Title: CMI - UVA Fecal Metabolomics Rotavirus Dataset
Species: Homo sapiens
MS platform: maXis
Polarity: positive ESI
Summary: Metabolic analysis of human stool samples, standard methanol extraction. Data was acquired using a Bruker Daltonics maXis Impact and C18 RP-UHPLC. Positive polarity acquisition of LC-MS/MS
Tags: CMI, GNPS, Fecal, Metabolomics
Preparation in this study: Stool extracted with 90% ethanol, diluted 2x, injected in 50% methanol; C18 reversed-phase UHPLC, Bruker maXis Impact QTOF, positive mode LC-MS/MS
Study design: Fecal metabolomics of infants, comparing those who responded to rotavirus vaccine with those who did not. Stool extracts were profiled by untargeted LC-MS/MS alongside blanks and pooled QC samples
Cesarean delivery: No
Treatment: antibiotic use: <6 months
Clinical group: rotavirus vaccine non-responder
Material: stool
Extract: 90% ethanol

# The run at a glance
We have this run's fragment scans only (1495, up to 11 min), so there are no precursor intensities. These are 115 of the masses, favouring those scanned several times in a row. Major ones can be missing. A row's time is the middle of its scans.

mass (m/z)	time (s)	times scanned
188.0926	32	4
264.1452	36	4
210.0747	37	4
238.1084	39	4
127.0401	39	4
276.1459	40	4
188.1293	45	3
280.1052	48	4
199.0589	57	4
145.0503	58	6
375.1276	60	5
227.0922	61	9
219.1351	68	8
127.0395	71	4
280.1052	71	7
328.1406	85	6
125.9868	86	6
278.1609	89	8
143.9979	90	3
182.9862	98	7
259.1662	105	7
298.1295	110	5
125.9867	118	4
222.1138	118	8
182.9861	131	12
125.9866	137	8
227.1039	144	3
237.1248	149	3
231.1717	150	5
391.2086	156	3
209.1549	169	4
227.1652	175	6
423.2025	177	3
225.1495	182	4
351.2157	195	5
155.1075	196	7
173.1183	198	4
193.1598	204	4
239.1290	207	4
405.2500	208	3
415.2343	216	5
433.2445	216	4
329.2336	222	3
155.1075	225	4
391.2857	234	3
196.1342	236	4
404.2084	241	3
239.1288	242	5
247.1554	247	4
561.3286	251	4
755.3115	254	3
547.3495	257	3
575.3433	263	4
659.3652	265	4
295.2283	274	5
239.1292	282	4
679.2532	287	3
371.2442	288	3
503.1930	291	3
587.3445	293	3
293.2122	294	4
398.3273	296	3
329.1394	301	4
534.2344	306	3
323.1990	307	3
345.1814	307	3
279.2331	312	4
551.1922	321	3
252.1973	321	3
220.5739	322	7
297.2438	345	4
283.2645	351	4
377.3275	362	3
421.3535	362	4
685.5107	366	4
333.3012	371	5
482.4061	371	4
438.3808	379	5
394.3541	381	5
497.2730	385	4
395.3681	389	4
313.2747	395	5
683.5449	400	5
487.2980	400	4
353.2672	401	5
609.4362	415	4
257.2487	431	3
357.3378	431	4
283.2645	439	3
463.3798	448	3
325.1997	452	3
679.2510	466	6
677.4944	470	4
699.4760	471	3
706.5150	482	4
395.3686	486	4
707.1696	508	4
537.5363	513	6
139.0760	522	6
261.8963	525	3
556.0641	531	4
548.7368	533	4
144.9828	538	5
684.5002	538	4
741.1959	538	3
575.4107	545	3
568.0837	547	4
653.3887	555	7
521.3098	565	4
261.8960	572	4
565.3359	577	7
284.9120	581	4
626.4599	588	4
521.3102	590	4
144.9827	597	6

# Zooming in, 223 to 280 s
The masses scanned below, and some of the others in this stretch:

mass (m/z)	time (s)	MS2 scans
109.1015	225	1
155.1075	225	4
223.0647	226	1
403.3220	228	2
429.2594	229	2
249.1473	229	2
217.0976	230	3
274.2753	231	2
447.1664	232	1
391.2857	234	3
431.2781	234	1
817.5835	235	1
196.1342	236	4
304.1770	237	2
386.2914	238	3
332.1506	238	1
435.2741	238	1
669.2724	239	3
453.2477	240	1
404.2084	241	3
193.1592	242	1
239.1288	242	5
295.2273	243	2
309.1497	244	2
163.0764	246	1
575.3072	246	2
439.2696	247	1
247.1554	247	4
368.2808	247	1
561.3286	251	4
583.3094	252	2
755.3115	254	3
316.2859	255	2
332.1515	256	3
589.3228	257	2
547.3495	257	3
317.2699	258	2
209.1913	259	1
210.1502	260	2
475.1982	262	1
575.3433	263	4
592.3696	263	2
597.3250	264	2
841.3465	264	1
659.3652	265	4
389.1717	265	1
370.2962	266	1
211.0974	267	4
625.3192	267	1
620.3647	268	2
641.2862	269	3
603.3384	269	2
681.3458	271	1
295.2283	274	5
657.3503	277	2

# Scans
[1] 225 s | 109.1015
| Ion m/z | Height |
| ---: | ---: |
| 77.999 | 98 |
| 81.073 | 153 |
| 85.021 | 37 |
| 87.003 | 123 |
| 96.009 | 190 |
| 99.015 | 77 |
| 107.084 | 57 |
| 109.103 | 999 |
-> Tentative composition C8H13+. A better scan would help confirm this.

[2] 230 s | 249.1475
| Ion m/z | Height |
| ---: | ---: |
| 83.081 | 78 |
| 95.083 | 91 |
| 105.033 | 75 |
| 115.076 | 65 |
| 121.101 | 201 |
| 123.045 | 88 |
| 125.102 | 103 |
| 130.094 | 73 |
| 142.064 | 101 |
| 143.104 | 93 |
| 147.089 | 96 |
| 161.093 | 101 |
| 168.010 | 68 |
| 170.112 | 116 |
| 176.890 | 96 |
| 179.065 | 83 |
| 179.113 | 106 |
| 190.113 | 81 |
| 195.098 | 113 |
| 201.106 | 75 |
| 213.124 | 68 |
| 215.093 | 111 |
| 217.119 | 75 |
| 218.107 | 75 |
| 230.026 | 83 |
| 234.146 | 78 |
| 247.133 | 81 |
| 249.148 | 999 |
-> Tentative composition C13H22NaO3+. This ion alone may not settle the call.

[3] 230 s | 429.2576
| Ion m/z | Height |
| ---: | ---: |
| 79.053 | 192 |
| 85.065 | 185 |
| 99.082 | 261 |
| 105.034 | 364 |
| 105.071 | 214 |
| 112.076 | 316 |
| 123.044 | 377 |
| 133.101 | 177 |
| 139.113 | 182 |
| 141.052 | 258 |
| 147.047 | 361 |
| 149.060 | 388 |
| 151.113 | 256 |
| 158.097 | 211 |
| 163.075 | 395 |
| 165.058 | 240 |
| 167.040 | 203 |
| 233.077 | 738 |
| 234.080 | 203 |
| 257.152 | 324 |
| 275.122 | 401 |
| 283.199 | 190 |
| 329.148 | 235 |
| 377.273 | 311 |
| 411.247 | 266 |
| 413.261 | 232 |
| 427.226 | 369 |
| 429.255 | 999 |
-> Neutral losses: H2O to 411.247, C6H10O4 to 283.199. Fragments with one fitting formula: 158.097 C11H12N+, 151.113 C10H15O+, 133.101 C10H13+, 105.071 C8H9+, 99.082 C6H11O+.

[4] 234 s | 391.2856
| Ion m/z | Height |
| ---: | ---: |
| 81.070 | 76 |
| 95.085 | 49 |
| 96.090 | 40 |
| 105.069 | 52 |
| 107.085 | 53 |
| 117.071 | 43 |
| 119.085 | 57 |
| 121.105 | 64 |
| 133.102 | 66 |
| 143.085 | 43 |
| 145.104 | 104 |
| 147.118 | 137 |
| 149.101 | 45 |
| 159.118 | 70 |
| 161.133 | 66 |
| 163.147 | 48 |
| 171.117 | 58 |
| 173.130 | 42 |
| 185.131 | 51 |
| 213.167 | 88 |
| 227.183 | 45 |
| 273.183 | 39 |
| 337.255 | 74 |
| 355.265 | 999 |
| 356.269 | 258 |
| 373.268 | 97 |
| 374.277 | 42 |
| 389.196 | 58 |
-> Ion formula C24H39O4+; adduct and structure open.
Peaks: 81.070: C6H9+ | 95.085: C7H11+ | 105.069: C8H9+ | 107.085: C8H11+ | 119.085: C9H11+ | 133.102: C10H13+ | 143.085: C11H11+ | 147.118: C11H15+ | 159.118: C12H15+ | 161.133: C12H17+ | 171.117: C13H15+ | 337.255: C24H33O+ | 355.265: C24H35O2+

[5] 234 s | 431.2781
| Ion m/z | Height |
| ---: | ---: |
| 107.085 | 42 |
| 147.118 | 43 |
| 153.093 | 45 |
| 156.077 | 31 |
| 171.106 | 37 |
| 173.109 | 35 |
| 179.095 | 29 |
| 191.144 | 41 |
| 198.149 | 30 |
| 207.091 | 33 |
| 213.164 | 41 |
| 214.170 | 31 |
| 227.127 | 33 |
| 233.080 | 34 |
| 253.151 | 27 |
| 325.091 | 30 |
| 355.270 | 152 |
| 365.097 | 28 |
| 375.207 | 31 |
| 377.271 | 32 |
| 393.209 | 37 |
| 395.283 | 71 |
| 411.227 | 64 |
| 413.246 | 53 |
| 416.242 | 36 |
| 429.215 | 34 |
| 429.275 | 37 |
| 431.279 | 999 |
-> Tentative composition C24H40NaO5+.

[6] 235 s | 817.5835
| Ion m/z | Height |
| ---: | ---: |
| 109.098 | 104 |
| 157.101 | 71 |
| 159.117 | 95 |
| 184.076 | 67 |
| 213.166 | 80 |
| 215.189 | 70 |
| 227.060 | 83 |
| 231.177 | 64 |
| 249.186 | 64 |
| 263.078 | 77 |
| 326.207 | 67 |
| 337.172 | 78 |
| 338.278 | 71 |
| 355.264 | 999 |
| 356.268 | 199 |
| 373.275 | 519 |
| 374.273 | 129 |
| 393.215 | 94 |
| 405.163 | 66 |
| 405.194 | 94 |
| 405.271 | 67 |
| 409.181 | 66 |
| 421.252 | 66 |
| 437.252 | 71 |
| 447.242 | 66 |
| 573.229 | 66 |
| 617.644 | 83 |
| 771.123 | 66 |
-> Ion formula C48H81O10+; adduct and structure open.
Peaks: 157.101: C12H13+ | 159.117: C12H15+ | 213.166: C16H21+ | 249.186: C16H25O2+ | 263.078: C10H15O8+ | 355.264: C24H35O2+ | 373.275: C24H37O3+ | 393.215: C18H33O9+ | 405.194: C22H29O7+ | 409.181: C28H25O3+ | 421.252: C31H33O+ | 447.242: C25H35O7+

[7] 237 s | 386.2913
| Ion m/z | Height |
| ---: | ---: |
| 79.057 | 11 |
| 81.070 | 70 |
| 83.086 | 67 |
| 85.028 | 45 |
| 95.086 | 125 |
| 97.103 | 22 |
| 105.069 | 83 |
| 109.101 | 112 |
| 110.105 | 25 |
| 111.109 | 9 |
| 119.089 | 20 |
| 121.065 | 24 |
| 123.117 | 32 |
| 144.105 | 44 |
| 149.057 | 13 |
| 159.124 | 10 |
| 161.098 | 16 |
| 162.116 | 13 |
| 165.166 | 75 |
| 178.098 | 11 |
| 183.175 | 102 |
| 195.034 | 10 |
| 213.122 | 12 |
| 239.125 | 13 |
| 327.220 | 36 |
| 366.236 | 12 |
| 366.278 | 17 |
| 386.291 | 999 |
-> Ion formula C21H40NO5+; adduct and structure open.
Peaks: 81.070: C6H9+ | 83.086: C6H11+ | 85.028: C4H5O2+ | 95.086: C7H11+ | 105.069: C8H9+ | 109.101: C8H13+ | 121.065: C8H9O+ | 123.117: C9H15+ | 183.175: C12H23O+ | 386.291: precursor

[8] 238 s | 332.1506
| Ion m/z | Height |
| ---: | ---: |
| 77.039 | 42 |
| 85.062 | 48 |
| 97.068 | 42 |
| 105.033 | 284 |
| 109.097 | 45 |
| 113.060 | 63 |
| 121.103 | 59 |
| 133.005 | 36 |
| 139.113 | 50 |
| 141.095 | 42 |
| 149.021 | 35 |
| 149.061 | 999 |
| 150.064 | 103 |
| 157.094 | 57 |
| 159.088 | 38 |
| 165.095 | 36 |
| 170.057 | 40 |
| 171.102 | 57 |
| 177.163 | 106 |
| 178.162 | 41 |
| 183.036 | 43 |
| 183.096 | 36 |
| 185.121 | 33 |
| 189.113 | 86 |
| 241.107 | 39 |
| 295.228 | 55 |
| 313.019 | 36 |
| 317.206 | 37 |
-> Ion formula C18H22NO5+; adduct and structure open.
Peaks: 77.039: C6H5+ | 105.033: C7H5O+ | 113.060: C6H9O2+ | 139.113: C9H15O+ | 149.061: C9H9O2+ | 171.102: C9H15O3+ | 189.113: C9H17O4+

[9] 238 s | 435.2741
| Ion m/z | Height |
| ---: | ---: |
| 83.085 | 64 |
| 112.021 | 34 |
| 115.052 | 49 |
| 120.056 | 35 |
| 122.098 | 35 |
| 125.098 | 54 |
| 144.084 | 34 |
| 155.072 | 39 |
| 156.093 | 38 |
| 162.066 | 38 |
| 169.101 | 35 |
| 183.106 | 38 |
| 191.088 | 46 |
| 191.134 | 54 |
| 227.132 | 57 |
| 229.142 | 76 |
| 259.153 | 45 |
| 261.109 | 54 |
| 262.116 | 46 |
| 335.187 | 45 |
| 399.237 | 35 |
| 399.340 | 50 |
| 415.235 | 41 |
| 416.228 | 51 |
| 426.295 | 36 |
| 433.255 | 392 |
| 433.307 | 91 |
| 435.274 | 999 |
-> Fragments with one fitting formula: 169.101 C13H13+, 155.072 C8H11O3+, 122.098 C8H12N+, 83.085 C6H11+.

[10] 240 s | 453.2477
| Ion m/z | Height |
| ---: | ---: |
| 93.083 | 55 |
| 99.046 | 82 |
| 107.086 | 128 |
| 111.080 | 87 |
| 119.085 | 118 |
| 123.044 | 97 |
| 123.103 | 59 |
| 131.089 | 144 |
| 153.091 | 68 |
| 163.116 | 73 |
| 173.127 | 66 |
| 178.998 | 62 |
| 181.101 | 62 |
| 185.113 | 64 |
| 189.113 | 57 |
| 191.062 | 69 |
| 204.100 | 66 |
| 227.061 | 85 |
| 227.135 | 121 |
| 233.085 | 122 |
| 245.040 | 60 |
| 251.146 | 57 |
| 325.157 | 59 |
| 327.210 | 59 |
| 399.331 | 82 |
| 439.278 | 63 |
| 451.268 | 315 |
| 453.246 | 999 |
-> Fragments with one fitting formula: 119.085 C9H11+, 107.086 C8H11+.

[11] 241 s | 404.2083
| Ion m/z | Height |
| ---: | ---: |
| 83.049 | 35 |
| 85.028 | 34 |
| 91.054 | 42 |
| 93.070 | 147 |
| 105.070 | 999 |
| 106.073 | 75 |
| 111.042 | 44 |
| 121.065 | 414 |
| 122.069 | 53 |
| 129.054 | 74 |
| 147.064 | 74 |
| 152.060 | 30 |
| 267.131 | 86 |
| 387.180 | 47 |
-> C22H30NO6+; most likely C22H26O6 as [M+NH4]+. No structure assigned.
Peaks: 91.054: C7H7+ | 93.070: C7H9+ | 105.070: C8H9+ | 121.065: C8H9O+ | 129.054: C6H9O3+ | 387.180: C22H27O6+
Possible structures for C22H26O6 [M+NH4]+ (probability): Cc1ccc(C2OC3COC(c4ccc(C)cc4)OC3C(C(O)CO)O2)cc1, p=0.47 | Cc1ccc(C2OCC(C(O)C(O)C3COC(c4ccc(C)cc4)O3)O2)cc1, p=0.09 | Cc1ccccc1C1OC2COC(c3ccccc3C)OC2C(C(O)CO)O1, p=0.04 | Cc1ccc(C2OCC(C3OC(c4ccc(C)cc4)OC3C(O)CO)O2)cc1, p=0.03 | not listed, p=0.37

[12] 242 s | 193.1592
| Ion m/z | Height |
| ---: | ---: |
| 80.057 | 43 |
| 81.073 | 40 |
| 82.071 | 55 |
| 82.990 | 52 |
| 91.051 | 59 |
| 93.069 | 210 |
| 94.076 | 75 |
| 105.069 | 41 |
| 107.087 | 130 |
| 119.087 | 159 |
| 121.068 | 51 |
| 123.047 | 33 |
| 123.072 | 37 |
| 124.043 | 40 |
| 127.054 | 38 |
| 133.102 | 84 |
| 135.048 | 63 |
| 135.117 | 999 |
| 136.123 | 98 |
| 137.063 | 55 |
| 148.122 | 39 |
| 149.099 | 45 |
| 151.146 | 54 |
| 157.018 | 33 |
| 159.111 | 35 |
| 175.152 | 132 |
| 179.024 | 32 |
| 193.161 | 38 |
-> C13H21O+; most likely C13H20O as [M+H]+. No structure assigned. A better scan would help confirm this.
Peaks: 107.087: C8H11+ | 119.087: C9H11+ | 133.102: C10H13+ | 135.117: C10H15+ | 193.161: precursor
Possible structures for C13H20O [M+H]+ (probability): 1-(3-methyl-6-prop-1-en-2-ylcyclohex-2-en-1-yl)propan-2-one, C=C(C)C1CCC(C)=CC1CC(C)=O, p=0.08 | CC(=O)CCC1=C(C)C=CCC1(C)C, p=0.07 | not listed, p=0.85

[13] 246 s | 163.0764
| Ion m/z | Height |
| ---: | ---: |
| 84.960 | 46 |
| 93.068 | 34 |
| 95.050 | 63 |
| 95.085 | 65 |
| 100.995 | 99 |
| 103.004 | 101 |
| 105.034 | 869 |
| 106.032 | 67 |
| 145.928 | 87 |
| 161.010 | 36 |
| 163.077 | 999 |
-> Ion formula C10H11O2+; adduct and structure open. May be an in-source fragment.
Peaks: 95.050: C6H7O+ | 105.034: C7H5O+ | 163.077: precursor

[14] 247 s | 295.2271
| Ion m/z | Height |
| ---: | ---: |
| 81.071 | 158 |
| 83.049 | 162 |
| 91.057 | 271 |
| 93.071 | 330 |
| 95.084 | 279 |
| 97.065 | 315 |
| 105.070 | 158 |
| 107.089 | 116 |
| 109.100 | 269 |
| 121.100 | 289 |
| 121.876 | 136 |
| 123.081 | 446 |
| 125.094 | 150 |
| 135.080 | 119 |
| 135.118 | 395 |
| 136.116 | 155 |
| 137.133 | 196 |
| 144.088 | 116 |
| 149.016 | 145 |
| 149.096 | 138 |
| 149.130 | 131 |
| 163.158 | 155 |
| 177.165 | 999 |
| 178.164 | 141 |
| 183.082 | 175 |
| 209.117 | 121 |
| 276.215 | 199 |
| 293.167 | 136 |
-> Ion formula C18H31O3+; adduct and structure open.
Peaks: 81.071: C6H9+ | 83.049: C5H7O+ | 93.071: C7H9+ | 97.065: C6H9O+ | 105.070: C8H9+ | 123.081: C8H11O+ | 135.080: C9H11O+ | 135.118: C10H15+ | 137.133: C10H17+ | 149.096: C10H13O+ | 177.165: C13H21+ | 209.117: C12H17O3+

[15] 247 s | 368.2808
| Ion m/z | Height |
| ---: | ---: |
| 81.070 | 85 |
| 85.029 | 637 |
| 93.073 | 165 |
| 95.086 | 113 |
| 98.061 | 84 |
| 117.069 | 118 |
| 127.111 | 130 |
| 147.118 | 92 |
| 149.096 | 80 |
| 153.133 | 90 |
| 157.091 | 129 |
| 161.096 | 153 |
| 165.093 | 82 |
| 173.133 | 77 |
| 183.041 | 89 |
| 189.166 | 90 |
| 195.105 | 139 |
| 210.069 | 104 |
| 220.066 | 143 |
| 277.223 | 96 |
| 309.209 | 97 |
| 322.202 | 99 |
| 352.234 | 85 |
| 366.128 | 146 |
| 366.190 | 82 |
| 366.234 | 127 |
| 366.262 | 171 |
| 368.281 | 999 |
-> Ion formula C21H38NO4+; adduct and structure open.

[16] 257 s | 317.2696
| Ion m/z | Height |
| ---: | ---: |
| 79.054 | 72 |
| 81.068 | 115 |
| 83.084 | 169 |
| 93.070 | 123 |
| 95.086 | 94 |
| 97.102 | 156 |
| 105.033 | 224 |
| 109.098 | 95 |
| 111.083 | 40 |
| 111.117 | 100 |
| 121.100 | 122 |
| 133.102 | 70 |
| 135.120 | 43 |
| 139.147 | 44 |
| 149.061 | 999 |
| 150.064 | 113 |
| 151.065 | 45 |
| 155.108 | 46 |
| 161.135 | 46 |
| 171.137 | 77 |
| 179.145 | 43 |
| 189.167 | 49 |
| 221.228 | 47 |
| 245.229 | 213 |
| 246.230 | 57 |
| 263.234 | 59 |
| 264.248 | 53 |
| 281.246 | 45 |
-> C18H37O4+; most likely C18H36O4 as [M+H]+. No structure assigned.

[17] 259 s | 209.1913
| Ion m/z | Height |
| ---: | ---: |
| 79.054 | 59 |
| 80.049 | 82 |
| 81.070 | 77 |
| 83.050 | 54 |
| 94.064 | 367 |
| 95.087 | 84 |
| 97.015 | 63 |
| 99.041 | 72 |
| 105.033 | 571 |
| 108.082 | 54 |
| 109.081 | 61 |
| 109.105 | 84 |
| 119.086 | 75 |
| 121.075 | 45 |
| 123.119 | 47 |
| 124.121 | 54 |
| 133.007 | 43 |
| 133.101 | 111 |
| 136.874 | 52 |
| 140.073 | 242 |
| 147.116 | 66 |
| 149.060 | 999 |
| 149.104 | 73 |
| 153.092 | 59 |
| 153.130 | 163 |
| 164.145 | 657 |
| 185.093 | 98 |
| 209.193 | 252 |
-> Ion formula C14H25O+; adduct and structure open. A better scan would help confirm this. Much of the strong signal is not assigned to this ion.

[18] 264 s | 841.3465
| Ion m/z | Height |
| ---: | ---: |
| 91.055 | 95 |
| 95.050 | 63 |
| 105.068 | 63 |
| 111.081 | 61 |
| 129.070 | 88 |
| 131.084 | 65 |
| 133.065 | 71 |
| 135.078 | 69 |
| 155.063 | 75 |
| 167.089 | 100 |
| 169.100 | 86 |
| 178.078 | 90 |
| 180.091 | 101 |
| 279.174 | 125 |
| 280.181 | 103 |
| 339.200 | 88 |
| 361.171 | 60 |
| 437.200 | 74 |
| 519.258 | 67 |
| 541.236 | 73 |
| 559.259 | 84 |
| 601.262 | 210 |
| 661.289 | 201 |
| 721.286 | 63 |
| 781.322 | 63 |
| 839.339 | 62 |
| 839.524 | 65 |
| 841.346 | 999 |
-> Neutral losses: C2H4O2 to 781.322. Fragments with one fitting formula: 129.070 C10H9+, 91.055 C7H7+. Often a marker: 91.055 (benzyl or tropylium); isomers are possible.

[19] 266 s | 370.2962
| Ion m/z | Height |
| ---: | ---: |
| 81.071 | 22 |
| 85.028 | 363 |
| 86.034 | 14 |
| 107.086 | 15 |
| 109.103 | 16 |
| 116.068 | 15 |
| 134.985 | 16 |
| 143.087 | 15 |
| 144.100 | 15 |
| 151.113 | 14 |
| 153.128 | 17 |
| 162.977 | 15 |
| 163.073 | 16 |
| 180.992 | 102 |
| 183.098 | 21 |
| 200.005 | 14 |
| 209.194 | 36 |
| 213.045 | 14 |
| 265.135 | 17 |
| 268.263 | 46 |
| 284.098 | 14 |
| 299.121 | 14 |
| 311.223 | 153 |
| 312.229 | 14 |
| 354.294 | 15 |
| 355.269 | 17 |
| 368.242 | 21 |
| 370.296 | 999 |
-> Ion formula C21H40NO4+; adduct and structure open.
Peaks: 81.071: C6H9+ | 85.028: C4H5O2+ | 107.086: C8H11+ | 143.087: C11H11+ | 153.128: C10H17O+ | 268.263: C17H34NO+ | 311.223: C18H31O4+ | 370.296: precursor

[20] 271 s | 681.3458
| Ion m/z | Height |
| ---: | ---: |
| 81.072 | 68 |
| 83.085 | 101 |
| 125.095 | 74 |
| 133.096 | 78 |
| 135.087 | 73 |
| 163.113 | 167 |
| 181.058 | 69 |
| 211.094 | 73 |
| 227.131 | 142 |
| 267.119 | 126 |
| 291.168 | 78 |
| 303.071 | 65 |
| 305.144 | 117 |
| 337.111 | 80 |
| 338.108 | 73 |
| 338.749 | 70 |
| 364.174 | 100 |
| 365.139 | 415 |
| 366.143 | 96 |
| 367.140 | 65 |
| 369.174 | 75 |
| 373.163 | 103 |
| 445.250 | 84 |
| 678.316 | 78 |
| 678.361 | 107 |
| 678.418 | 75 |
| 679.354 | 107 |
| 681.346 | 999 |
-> Formula C36H41FN10O3 ([M+H]+), rings plus double bonds: 21. No structure assigned.
Peaks: 83.085: C6H11+ | 291.168: C12H19N8O+ | 305.144: C20H18FN2+ | 364.174: C13H20N10O3+• | 681.346: precursor

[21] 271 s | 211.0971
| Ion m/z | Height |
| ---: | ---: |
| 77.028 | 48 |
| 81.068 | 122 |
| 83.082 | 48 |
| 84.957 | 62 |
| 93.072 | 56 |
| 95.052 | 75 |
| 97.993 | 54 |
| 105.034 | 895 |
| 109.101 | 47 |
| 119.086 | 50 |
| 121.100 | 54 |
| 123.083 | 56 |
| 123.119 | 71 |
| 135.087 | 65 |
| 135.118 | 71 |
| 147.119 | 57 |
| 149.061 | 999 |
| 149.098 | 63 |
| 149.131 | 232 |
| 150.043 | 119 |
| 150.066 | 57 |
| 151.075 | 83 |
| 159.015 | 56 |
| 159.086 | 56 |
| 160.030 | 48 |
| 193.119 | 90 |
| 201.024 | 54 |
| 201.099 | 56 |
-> Tentative composition C11H15O4+. Much of the strong signal is not assigned to this ion.

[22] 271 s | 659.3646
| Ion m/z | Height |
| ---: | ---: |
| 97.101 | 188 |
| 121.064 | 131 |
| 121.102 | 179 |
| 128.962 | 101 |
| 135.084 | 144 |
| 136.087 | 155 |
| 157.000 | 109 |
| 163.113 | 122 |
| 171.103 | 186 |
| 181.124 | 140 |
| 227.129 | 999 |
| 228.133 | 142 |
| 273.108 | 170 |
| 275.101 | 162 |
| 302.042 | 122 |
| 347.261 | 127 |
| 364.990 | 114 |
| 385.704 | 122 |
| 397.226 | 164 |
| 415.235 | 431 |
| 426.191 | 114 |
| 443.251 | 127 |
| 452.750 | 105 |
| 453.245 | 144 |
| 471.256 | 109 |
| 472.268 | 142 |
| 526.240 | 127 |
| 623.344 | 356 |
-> Tentative composition C33H55O13+. A better scan would help confirm this.
Peaks: 97.101: C7H13+ | 121.102: C9H13+ | 227.129: C12H19O4+ | 302.042: C15H10O7+• | 347.261: C22H35O3+ | 397.226: C21H33O7+ | 415.235: C21H35O8+ | 426.191: C21H30O9+• | 443.251: C19H39O11+ | 472.268: C24H40O9+• | 526.240: C26H38O11+• | 623.344: C33H51O11+

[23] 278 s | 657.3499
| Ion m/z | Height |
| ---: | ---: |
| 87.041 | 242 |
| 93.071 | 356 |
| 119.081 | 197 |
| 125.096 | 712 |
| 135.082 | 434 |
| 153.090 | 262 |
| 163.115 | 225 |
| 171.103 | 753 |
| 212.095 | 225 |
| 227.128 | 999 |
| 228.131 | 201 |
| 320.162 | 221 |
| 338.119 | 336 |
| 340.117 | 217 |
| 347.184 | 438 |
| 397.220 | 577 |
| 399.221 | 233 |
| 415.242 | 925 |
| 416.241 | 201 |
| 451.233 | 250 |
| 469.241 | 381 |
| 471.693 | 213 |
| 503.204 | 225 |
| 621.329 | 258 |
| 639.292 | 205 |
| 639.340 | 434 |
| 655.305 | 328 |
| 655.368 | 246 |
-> Neutral losses: H2O to 639.340, 2 H2O to 621.329. Fragments with one fitting formula: 119.081 C4H11N2O2+, 93.071 C7H9+.

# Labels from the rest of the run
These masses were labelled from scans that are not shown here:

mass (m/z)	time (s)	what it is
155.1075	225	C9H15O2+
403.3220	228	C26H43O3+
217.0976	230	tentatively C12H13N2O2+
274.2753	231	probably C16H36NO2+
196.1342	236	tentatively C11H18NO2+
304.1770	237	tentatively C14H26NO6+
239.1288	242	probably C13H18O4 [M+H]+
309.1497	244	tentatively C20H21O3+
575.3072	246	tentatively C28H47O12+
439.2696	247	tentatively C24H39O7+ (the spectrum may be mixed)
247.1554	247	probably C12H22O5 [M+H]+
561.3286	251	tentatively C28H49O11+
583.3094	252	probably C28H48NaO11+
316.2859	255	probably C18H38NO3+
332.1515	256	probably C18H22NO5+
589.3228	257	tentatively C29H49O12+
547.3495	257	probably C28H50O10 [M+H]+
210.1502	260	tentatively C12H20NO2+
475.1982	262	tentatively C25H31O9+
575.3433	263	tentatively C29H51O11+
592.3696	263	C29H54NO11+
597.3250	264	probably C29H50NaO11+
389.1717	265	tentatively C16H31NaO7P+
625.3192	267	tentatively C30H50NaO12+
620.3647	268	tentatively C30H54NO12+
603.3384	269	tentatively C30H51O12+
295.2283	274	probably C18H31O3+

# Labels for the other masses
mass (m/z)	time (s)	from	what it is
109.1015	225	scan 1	tentatively C8H13+
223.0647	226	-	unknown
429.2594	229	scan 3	unknown
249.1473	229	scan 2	tentatively C13H22NaO3+
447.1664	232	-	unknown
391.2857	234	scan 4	C24H39O4+
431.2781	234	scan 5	tentatively C24H40NaO5+
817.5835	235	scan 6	C48H81O10+
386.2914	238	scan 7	C21H40NO5+
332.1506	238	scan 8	C18H22NO5+
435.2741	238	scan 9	unknown
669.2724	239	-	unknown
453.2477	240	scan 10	unknown
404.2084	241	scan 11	probably C22H26O6 [M+NH4]+
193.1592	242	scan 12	probably C13H20O [M+H]+
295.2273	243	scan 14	C18H31O3+
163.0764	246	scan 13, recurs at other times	C10H11O2+ (perhaps background, or a peak's tail)
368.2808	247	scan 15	probably C21H38NO4+
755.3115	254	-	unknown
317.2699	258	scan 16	probably C18H36O4 [M+H]+
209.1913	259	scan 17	probably C14H25O+ (the spectrum may be mixed)
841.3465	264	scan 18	unknown
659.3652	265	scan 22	tentatively C33H55O13+
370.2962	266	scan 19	C21H40NO4+
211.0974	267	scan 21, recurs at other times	tentatively C11H15O4+ (the spectrum may be mixed) (perhaps background, or a peak's tail)
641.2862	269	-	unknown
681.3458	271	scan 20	probably C36H41FN10O3 [M+H]+
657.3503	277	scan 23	unknown